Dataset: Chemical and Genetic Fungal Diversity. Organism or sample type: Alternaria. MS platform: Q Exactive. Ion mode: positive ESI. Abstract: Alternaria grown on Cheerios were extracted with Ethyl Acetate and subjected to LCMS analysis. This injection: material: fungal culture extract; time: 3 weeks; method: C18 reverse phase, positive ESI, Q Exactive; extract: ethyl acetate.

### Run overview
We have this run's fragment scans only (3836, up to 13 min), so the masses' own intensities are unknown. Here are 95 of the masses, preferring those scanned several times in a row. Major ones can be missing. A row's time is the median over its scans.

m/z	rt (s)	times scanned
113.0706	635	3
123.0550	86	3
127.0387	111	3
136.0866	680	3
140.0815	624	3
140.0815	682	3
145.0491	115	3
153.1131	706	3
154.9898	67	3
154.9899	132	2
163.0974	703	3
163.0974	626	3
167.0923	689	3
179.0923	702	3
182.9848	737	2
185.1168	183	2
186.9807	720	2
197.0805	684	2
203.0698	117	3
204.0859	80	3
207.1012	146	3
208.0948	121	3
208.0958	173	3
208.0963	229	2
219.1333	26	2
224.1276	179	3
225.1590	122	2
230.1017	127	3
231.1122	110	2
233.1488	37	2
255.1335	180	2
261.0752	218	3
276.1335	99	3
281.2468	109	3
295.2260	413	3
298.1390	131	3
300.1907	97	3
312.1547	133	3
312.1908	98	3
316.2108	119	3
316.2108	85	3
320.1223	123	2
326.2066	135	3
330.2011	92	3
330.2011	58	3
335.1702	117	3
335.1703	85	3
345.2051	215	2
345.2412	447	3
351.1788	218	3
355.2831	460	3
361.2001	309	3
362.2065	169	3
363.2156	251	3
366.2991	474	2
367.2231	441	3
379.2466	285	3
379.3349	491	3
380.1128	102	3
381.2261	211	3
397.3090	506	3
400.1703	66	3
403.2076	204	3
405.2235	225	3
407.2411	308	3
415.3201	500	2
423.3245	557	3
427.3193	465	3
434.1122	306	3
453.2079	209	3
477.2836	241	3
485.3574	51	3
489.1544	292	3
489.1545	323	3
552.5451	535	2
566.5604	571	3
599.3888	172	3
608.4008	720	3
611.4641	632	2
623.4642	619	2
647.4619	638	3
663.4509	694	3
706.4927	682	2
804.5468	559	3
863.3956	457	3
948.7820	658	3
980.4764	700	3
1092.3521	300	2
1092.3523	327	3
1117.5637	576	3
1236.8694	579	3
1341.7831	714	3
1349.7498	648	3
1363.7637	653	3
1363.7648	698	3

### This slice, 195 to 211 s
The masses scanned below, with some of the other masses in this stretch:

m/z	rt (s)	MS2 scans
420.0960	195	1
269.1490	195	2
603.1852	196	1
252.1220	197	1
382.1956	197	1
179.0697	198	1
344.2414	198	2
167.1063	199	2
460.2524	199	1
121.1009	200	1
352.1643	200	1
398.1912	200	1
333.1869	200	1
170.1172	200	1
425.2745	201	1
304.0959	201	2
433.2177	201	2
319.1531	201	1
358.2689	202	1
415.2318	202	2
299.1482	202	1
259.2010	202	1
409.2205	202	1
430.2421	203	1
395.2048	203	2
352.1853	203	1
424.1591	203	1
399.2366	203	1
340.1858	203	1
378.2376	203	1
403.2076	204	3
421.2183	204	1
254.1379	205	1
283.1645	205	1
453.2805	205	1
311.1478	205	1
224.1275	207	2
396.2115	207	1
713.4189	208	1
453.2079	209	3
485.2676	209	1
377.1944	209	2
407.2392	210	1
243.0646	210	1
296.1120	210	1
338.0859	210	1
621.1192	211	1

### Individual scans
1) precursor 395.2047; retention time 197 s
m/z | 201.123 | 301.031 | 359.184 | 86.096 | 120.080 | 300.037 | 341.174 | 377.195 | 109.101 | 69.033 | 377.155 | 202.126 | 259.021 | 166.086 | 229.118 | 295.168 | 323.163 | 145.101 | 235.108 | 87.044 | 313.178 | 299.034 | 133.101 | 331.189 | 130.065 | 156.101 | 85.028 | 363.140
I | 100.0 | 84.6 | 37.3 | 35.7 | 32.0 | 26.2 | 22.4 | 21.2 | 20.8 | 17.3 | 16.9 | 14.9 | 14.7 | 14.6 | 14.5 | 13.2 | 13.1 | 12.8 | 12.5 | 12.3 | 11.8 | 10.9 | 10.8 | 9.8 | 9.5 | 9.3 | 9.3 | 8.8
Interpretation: Neutral losses: H2O to 377.195, 2 H2O to 359.184, 3 H2O to 341.174. Small ions: 156.101 C8H14NO2+, 145.101 C11H13+, 133.101 C10H13+, 130.065 C9H8N+, 120.080 C8H10N+, 109.101 C8H13+, 87.044 C4H7O2+, 86.096 C5H12N+, 85.028 C4H5O2+, 69.033 C4H5O+. Possible markers: 120.080 (phenylalanine immonium), 86.096 (leucine or isoleucine immonium).

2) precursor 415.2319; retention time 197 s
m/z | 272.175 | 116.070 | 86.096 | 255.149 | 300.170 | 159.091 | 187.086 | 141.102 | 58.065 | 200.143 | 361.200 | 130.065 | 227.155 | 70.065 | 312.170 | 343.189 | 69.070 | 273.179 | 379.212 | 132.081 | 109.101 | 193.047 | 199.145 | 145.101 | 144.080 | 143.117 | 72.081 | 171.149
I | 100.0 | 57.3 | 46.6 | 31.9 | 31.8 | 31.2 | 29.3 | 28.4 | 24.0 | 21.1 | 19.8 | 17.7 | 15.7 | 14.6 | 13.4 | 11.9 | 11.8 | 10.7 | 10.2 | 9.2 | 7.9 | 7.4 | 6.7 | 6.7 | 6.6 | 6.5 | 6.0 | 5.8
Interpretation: [M+H]+ of C22H30N4O4; a weak lead is Tentoxin, CC(C)CC1NC(=O)C(C)N(C)C(=O)CNC(=O)C(=Cc2ccccc2)N(C)C1=O or something close to it. A better scan would help confirm this. Confidence 0.58.
Annotated peaks: 58.065 C3H8N+; 69.070 C5H9+; 70.065 C4H8N+; 72.081 C4H10N+; 86.096 C5H12N+; 109.101 C8H13+; 116.070 C5H10NO2+; 130.065 C9H8N+; 132.081 C9H10N+; 141.102 C7H13N2O+; 143.117 C7H15N2O+; 144.080 C10H10N+; 145.101 C11H13+; 159.091 C10H11N2+; 171.149 C9H19N2O+; 187.086 C11H11N2O+; 200.143 C14H18N+; 255.149 C16H19N2O+; 272.175 C16H22N3O+; 300.170 C17H22N3O2+; 312.170 C18H22N3O2+; 361.200 C22H25N4O+ (3 H2O lost); 379.212 C22H27N4O2+ (2 H2O lost)

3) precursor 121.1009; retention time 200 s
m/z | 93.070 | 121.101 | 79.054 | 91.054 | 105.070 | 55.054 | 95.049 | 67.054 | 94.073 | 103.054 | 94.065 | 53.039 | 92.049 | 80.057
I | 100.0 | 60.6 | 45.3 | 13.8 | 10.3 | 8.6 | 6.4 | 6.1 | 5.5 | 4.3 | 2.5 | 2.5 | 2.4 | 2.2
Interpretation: The ion is C9H13+. May be an in-source fragment. Confidence 1.00.
Annotated peaks: 55.054 C4H7+ (C5H6 lost); 67.054 C5H7+ (C4H6 lost); 79.054 C6H7+ (C3H6 lost); 91.054 C7H7+ (C2H6 lost); 93.070 C7H9+ (C2H4 lost); 105.070 C8H9+ (CH4 lost); 121.101 precursor

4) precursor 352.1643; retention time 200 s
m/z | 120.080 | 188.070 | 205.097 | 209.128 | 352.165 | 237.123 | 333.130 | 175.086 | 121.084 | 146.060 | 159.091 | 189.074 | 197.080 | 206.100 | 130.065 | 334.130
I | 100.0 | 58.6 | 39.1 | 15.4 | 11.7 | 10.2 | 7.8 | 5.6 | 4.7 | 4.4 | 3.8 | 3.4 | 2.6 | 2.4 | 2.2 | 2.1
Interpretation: [M+H]+ of H-phe-trp-oh (C20H21N3O3); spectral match. NC(Cc1ccccc1)C(=O)NC(Cc1c[nH]c2ccccc12)C(=O)O. Belongs to Carboxylic acids and derivatives.
Annotated peaks: 120.080 C8H10N+ phenylalanine immonium; 130.065 C9H8N+ indolylmethyl (quinolinium); 146.060 C9H8NO+; 159.091 C10H11N2+ tryptophan immonium; 175.086 C10H11N2O+; 188.070 C11H10NO2+; 205.097 C11H13N2O2+; 352.165 precursor

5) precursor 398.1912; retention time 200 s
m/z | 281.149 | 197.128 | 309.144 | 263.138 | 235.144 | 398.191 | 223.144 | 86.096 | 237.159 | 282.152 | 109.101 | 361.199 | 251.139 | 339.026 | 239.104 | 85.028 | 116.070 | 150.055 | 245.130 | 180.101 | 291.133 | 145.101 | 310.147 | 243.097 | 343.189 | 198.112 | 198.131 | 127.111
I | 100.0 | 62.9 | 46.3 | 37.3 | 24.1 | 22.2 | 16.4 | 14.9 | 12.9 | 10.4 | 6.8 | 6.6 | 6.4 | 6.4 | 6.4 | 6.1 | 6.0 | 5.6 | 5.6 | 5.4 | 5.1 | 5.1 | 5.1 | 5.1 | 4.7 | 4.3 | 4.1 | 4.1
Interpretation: Likely formula C18H27N3O7 ([M+H]+, ion C18H28N3O7+). Confidence 0.72.
Annotated peaks: 85.028 C4H5O2+; 86.096 C5H12N+; 109.101 C8H13+; 116.070 C5H10NO2+; 127.111 C8H15O+; 145.101 C11H13+; 150.055 C8H8NO2+; 180.101 C10H14NO2+; 197.128 C10H17N2O2+; 198.112 C10H16NO3+; 223.144 C12H19N2O2+; 235.144 C13H19N2O2+; 237.159 C13H21N2O2+; 243.097 C10H15N2O5+; 251.139 C13H19N2O3+; 263.138 C14H19N2O3+; 281.149 C14H21N2O4+; 291.133 C15H19N2O4+; 309.144 C15H21N2O5+ (C3H7NO2 lost); 398.191 precursor

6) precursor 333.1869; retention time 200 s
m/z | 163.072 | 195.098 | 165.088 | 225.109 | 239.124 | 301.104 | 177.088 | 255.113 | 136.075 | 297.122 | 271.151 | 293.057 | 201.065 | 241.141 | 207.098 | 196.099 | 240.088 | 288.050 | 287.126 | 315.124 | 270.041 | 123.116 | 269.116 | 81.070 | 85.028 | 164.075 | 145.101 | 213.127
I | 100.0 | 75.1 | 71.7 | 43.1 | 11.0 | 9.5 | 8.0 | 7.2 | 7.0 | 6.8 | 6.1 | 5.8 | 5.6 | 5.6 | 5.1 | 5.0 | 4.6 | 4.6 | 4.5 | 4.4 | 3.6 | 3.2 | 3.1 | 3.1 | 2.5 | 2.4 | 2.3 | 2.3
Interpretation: Likely formula C12H24N6O5 ([M+H]+, ion C12H25N6O5+). Confidence 0.94.
Annotated peaks: 136.075 C8H10NO+; 163.072 C6H7N6+; 165.088 C6H9N6+; 177.088 C7H9N6+; 239.124 C9H15N6O2+; 271.151 C10H19N6O3+ (C2H6O2 lost)
Ranked candidates for C12H24N6O5 [M+H]+: COCN(COC)c1nc(NCO)nc(N(COC)COC)n1 (0.47); COCNc1nc(N(CO)COC)nc(N(COC)COC)n1 (0.30); not listed (0.23)

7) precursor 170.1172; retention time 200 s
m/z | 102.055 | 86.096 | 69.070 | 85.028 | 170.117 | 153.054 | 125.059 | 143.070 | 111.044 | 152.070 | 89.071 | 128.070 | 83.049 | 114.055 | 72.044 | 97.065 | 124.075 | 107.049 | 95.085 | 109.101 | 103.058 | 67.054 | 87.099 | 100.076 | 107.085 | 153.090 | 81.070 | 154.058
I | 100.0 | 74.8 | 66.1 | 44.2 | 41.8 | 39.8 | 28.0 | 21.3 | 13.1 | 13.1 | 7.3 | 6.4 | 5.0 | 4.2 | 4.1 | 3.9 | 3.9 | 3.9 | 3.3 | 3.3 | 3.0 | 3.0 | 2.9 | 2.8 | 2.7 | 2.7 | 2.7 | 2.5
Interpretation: The ion is C9H16NO2+. Confidence 0.99.
Annotated peaks: 69.070 C5H9+; 72.044 C3H6NO+ (C6H10O lost); 83.049 C5H7O+ (C4H9NO lost); 85.028 C4H5O2+ (C5H11N lost); 86.096 C5H12N+ (C4H4O2 lost); 102.055 C4H8NO2+ (C5H8 lost); 111.044 C6H7O2+ (C3H9N lost); 114.055 C5H8NO2+ (C4H8 lost); 125.059 C7H9O2+ (C2H7N lost); 128.070 C6H10NO2+ (C3H6 lost); 170.117 precursor

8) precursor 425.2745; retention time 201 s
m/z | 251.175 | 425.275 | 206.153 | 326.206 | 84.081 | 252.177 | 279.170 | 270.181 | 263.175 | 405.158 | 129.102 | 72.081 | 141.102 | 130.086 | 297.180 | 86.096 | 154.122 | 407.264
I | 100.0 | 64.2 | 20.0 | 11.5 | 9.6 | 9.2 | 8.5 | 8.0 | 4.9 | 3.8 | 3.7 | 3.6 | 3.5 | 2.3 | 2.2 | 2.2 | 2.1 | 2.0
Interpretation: Likely formula C21H36N4O5 ([M+H]+, ion C21H37N4O5+). Confidence 0.87. Class: Carboxylic acids and derivatives.
Annotated peaks: 84.081 C5H10N+; 206.153 C13H20NO+; 251.175 C14H23N2O2+; 263.175 C15H23N2O2+; 270.181 C13H24N3O3+; 279.170 C15H23N2O3+; 326.206 C16H28N3O4+ (C5H9NO lost); 425.275 precursor

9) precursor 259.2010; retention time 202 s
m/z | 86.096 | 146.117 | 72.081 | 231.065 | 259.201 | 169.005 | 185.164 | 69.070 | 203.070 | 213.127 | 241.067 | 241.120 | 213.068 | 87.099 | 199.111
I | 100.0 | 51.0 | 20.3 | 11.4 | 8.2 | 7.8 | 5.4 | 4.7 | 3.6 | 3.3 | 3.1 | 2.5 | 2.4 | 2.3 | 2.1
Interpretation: Likely formula C13H26N2O3 ([M+H]+, ion C13H27N2O3+). Confidence 0.95. Class: Carboxylic acids and derivatives.
Annotated peaks: 69.070 C5H9+; 72.081 C4H10N+; 86.096 C5H12N+; 146.117 C7H16NO2+; 185.164 C10H21N2O+ (C3H6O2 lost); 259.201 precursor
Ranked candidates for C13H26N2O3 [M+H]+: CCOC(=O)C(NC(=O)C(N)C(C)CC)C(C)C (in silico) (0.17); not listed (0.83)

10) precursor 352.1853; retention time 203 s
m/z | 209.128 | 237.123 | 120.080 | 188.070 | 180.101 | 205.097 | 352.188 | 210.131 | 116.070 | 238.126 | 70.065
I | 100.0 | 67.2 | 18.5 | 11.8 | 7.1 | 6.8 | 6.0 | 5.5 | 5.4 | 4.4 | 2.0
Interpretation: Likely formula C17H25N3O5 ([M+H]+, ion C17H26N3O5+). Confidence 0.70.
Annotated peaks: 116.070 C5H10NO2+; 120.080 C8H10N+; 180.101 C10H14NO2+; 188.070 C11H10NO2+; 205.097 C11H13N2O2+; 209.128 C11H17N2O2+; 237.123 C12H17N2O3+; 352.188 precursor

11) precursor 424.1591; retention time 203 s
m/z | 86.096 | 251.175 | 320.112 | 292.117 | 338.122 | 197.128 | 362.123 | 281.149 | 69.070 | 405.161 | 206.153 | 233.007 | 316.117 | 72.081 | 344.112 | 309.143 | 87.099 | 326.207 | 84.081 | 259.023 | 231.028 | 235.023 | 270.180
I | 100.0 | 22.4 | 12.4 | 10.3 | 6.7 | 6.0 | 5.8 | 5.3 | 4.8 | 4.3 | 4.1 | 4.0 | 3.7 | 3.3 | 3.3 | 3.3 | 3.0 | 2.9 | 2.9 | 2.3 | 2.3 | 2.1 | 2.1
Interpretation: Likely formula C20H25NO9 ([M+H]+, ion C20H26NO9+). Confidence 0.92.
Annotated peaks: 69.070 C5H9+; 86.096 C5H12N+; 206.153 C13H20NO+; 292.117 C15H18NO5+; 320.112 C16H18NO6+; 338.122 C16H20NO7+ (C4H6O2 lost); 362.123 C18H20NO7+ (C2H6O2 lost)

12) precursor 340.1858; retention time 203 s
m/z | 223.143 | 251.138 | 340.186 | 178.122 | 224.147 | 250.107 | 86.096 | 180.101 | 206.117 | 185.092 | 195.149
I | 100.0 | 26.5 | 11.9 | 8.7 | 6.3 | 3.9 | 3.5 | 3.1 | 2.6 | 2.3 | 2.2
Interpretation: Likely formula C16H25N3O5 ([M+H]+, ion C16H26N3O5+). Confidence 0.70. Class: Carboxylic acids and derivatives.
Annotated peaks: 178.122 C11H16NO+; 223.143 C12H19N2O2+; 251.138 C13H19N2O3+ (C3H7NO2 lost); 340.186 precursor
Ranked candidates for C16H25N3O5 [M+H]+: CC=C1NC(=O)C(C)NC(=O)C(C)OC(=O)C(CC(C)C)NC1=O (in silico) (0.06); CC=C1NC(=O)C(CC(C)C)OC(=O)C(C)NC(=O)C(C)NC1=O (in silico) (0.04); not listed (0.90)

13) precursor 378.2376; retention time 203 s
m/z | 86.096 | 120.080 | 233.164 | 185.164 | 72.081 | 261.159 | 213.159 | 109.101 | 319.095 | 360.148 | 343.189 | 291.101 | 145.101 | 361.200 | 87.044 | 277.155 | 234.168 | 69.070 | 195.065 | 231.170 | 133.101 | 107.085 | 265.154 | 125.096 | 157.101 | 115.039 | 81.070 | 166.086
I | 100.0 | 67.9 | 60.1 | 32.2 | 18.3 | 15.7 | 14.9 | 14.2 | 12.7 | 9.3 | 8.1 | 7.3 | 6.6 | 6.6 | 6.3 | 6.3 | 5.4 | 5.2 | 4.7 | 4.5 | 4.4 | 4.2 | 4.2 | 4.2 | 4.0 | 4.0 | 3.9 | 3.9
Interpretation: Likely formula C20H31N3O4 ([M+H]+, ion C20H32N3O4+). Confidence 0.95.
Annotated peaks: 69.070 C5H9+; 72.081 C4H10N+; 86.096 C5H12N+; 87.044 C4H7O2+; 107.085 C8H11+; 109.101 C8H13+; 120.080 C8H10N+; 125.096 C8H13O+; 133.101 C10H13+; 145.101 C11H13+; 185.164 C10H21N2O+; 195.065 C10H11O4+; 213.159 C11H21N2O2+; 231.170 C11H23N2O3+; 233.164 C14H21N2O+; 261.159 C15H21N2O2+; 265.154 C14H21N2O3+; 277.155 C15H21N2O3+
Ranked candidates for C20H31N3O4 [M+H]+: Ile-Phe-Val, CCC(C)C(N)C(=O)NC(Cc1ccccc1)C(=O)NC(C(=O)O)C(C)C (0.23); Leu-Phe-Val, CC(C)CC(N)C(=O)NC(Cc1ccccc1)C(=O)NC(C(=O)O)C(C)C (0.05); Leu-Val-Phe, CC(C)CC(N)C(=O)NC(C(=O)NC(Cc1ccccc1)C(=O)O)C(C)C (0.04); not listed (0.68)

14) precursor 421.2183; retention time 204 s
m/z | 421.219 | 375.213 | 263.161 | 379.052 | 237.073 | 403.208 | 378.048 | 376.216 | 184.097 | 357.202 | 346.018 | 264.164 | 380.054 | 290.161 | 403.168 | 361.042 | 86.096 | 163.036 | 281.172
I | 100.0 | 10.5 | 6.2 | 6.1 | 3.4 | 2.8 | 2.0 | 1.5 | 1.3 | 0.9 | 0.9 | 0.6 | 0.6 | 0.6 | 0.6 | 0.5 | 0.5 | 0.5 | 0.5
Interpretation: Likely formula C21H34O7 ([M+Na]+, ion C21H34NaO7+). Confidence 0.93.
Annotated peaks: 163.036 C7H8NaO3+; 237.073 C10H14NaO5+; 263.161 C14H24NaO3+; 281.172 C14H26NaO4+; 357.202 C20H30NaO4+ (CH2O2 + H2O lost); 375.213 C20H32NaO5+ (CH2O2 lost); 403.208 C21H32NaO6+ (H2O lost); 421.219 precursor

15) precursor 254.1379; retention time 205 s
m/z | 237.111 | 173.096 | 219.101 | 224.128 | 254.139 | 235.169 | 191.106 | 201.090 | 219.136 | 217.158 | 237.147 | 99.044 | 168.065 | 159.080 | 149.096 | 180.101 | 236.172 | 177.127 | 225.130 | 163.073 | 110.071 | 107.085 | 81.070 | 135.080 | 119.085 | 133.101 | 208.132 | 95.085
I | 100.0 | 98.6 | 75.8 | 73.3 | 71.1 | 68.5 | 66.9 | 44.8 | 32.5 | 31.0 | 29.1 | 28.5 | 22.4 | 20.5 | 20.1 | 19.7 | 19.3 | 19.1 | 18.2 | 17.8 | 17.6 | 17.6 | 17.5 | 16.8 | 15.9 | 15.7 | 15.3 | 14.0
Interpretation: The ion is C13H20NO4+. Confidence 1.00.
Annotated peaks: 81.070 C6H9+; 95.085 C7H11+; 99.044 C5H7O2+; 107.085 C8H11+; 119.085 C9H11+; 133.101 C10H13+; 135.080 C9H11O+; 149.096 C10H13O+; 159.080 C11H11O+; 168.065 C8H10NO3+ (C5H10O lost); 173.096 C12H13O+; 177.127 C12H17O+ (CH3NO3 lost); 180.101 C10H14NO2+ (C3H6O2 lost); 191.106 C12H15O2+ (CH5NO2 lost); 201.090 C13H13O2+ (2 H2O + NH3 lost); 219.101 C13H15O3+ (H2O + NH3 lost); 224.128 C12H18NO3+ (CH2O lost); 237.111 C13H17O4+ (NH3 lost); 254.139 precursor

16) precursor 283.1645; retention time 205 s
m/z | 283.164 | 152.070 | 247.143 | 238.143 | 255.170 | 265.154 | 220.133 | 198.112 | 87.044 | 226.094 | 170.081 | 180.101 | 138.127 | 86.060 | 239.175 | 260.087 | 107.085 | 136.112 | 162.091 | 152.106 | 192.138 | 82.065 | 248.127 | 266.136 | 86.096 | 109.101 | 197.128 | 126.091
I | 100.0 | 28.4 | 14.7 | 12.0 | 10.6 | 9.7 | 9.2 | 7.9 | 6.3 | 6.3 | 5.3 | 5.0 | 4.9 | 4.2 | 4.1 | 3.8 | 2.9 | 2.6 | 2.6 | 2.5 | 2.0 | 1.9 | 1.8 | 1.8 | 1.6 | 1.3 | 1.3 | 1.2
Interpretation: Tentative composition C14H23N2O4+. Confidence 0.63.
Annotated peaks: 82.065 C5H8N+; 86.060 C4H8NO+; 86.096 C5H12N+; 87.044 C4H7O2+; 107.085 C8H11+; 109.101 C8H13+; 126.091 C7H12NO+; 136.112 C9H14N+; 138.127 C9H16N+; 152.070 C8H10NO2+; 152.106 C9H14NO+; 162.091 C10H12NO+; 170.081 C8H12NO3+; 180.101 C10H14NO2+; 192.138 C12H18NO+ (C2H5NO3 lost); 197.128 C10H17N2O2+ (C4H6O2 lost); 198.112 C10H16NO3+ (C4H7NO lost); 220.133 C13H18NO2+ (CH5NO2 lost); 226.094 C10H14N2O4+•; 238.143 C13H20NO3+ (CH3NO lost); 239.175 C13H23N2O2+ (CO2 lost); 247.143 C14H19N2O2+ (2 H2O lost); 248.127 C14H18NO3+ (H2O + NH3 lost); 255.170 C13H23N2O3+ (CO lost); 265.154 C14H21N2O3+ (H2O lost); 283.164 precursor

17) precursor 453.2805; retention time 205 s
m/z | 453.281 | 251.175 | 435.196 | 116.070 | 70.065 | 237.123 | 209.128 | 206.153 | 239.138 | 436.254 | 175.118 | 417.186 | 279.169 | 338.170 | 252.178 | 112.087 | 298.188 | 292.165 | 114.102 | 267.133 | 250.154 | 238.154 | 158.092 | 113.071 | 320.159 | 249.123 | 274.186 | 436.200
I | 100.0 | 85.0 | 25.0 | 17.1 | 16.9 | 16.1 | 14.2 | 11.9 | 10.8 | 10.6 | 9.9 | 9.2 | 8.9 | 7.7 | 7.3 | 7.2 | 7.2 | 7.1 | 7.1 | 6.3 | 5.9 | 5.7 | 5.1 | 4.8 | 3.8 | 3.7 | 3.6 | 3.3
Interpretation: Tentative composition C21H37N6O5+. Confidence 0.59.
Annotated peaks: 70.065 C4H8N+; 112.087 C5H10N3+; 113.071 C5H9N2O+; 114.102 C5H12N3+; 116.070 C5H10NO2+; 158.092 C6H12N3O2+; 175.118 C6H15N4O2+; 206.153 C13H20NO+; 209.128 C11H17N2O2+; 237.123 C12H17N2O3+; 238.154 C12H20N3O2+; 239.138 C12H19N2O3+; 249.123 C13H17N2O3+; 250.154 C13H20N3O2+; 251.175 C14H23N2O2+; 267.133 C13H19N2O4+; 274.186 C11H24N5O3+; 279.169 C15H23N2O3+; 292.165 C15H22N3O3+; 320.159 C16H22N3O4+; 338.170 C16H24N3O5+; 436.254 C21H34N5O5+ (NH3 lost); 453.281 precursor

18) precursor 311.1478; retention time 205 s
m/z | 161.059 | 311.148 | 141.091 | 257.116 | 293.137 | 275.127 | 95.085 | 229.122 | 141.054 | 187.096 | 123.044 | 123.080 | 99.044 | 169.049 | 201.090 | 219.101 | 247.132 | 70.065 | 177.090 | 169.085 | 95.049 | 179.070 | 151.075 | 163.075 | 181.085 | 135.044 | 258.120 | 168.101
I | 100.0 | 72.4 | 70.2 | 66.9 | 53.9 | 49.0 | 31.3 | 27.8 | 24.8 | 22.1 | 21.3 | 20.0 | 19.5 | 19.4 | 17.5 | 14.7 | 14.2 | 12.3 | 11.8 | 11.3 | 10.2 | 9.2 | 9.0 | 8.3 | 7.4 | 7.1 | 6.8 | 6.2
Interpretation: Formula C16H22O6 ([M+H]+), rings plus double bonds: 6. No structure assigned.
Annotated peaks: 95.049 C6H7O+; 95.085 C7H11+; 99.044 C5H7O2+; 123.044 C7H7O2+; 123.080 C8H11O+; 135.044 C8H7O2+; 141.054 C7H9O3+; 141.091 C8H13O2+; 151.075 C9H11O2+; 161.059 C10H9O2+; 163.075 C10H11O2+; 169.049 C8H9O4+; 169.085 C9H13O3+; 177.090 C11H13O2+; 179.070 C10H11O3+; 181.085 C10H13O3+; 187.096 C9H15O4+; 201.090 C13H13O2+; 219.101 C13H15O3+ (C3H8O3 lost); 229.122 C15H17O2+; 247.132 C15H19O3+ (CH2O2 + H2O lost); 257.116 C16H17O3+ (3 H2O lost); 275.127 C16H19O4+ (2 H2O lost); 293.137 C16H21O5+ (H2O lost); 311.148 precursor

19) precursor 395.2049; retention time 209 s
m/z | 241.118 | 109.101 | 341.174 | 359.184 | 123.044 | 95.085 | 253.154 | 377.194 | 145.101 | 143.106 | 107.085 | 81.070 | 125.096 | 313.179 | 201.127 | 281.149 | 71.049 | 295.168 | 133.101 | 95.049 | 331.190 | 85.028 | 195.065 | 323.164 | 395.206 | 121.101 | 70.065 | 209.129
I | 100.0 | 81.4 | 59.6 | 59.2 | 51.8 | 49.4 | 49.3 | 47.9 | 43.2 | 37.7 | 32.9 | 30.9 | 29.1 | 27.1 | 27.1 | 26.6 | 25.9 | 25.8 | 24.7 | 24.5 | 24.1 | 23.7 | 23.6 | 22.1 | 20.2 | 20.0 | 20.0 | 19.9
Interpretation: Neutral losses: H2O to 377.194, 2 H2O to 359.184, 3 H2O to 341.174, CH2O2 + H2O to 331.190. Small ions: 145.101 C11H13+, 143.106 C8H15O2+, 133.101 C10H13+, 125.096 C8H13O+, 123.044 C7H7O2+, 121.101 C9H13+, 109.101 C8H13+, 107.085 C8H11+, 95.085 C7H11+, 95.049 C6H7O+, 85.028 C4H5O2+, 81.070 C6H9+, 71.049 C4H7O+, 70.065 C4H8N+. Possible markers: 70.065 (proline immonium).

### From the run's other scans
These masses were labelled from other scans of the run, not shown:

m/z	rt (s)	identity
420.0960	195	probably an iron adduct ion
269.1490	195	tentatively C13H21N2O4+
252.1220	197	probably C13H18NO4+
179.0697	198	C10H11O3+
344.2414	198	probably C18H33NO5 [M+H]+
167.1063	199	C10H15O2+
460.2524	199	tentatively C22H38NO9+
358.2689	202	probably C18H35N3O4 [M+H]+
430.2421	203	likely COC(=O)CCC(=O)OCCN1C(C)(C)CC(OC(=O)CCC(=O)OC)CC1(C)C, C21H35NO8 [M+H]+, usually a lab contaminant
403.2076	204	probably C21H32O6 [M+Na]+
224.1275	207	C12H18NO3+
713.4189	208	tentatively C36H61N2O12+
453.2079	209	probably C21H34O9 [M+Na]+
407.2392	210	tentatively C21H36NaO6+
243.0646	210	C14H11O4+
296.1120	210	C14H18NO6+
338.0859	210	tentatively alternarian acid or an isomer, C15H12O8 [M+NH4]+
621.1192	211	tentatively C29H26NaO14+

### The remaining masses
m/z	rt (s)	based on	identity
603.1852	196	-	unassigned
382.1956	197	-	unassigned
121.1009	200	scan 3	C9H13+
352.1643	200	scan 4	putatively H-phe-trp-oh, C20H21N3O3 [M+H]+
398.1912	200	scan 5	probably C18H27N3O7 [M+H]+
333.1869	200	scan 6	probably C12H24N6O5 [M+H]+
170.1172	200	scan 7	C9H16NO2+
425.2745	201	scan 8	probably C21H36N4O5 [M+H]+
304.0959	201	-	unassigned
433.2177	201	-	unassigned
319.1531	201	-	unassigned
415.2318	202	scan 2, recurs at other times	tentatively Tentoxin or an isomer, C22H30N4O4 [M+H]+ (perhaps background, or a peak's tail)
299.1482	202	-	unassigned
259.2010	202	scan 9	probably C13H26N2O3 [M+H]+
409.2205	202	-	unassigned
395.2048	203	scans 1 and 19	unassigned
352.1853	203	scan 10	probably C17H25N3O5 [M+H]+
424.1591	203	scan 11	probably C20H25NO9 [M+H]+
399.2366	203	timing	probably [M+H]+ of the molecule that gives 421.2183 (C21H34O7)
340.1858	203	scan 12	probably C16H25N3O5 [M+H]+
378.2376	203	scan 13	probably C20H31N3O4 [M+H]+
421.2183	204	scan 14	probably C21H34O7 [M+Na]+
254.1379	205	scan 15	C13H20NO4+
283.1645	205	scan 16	tentatively C14H23N2O4+
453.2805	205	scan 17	tentatively C21H37N6O5+
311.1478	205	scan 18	probably C16H22O6 [M+H]+
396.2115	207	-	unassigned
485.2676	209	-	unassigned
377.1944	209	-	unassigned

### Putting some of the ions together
- At 204 s, 2 masses probably come from one molecule, C21H34O7: 421.2183 [M+Na]+ and 399.2366 [M+H]+.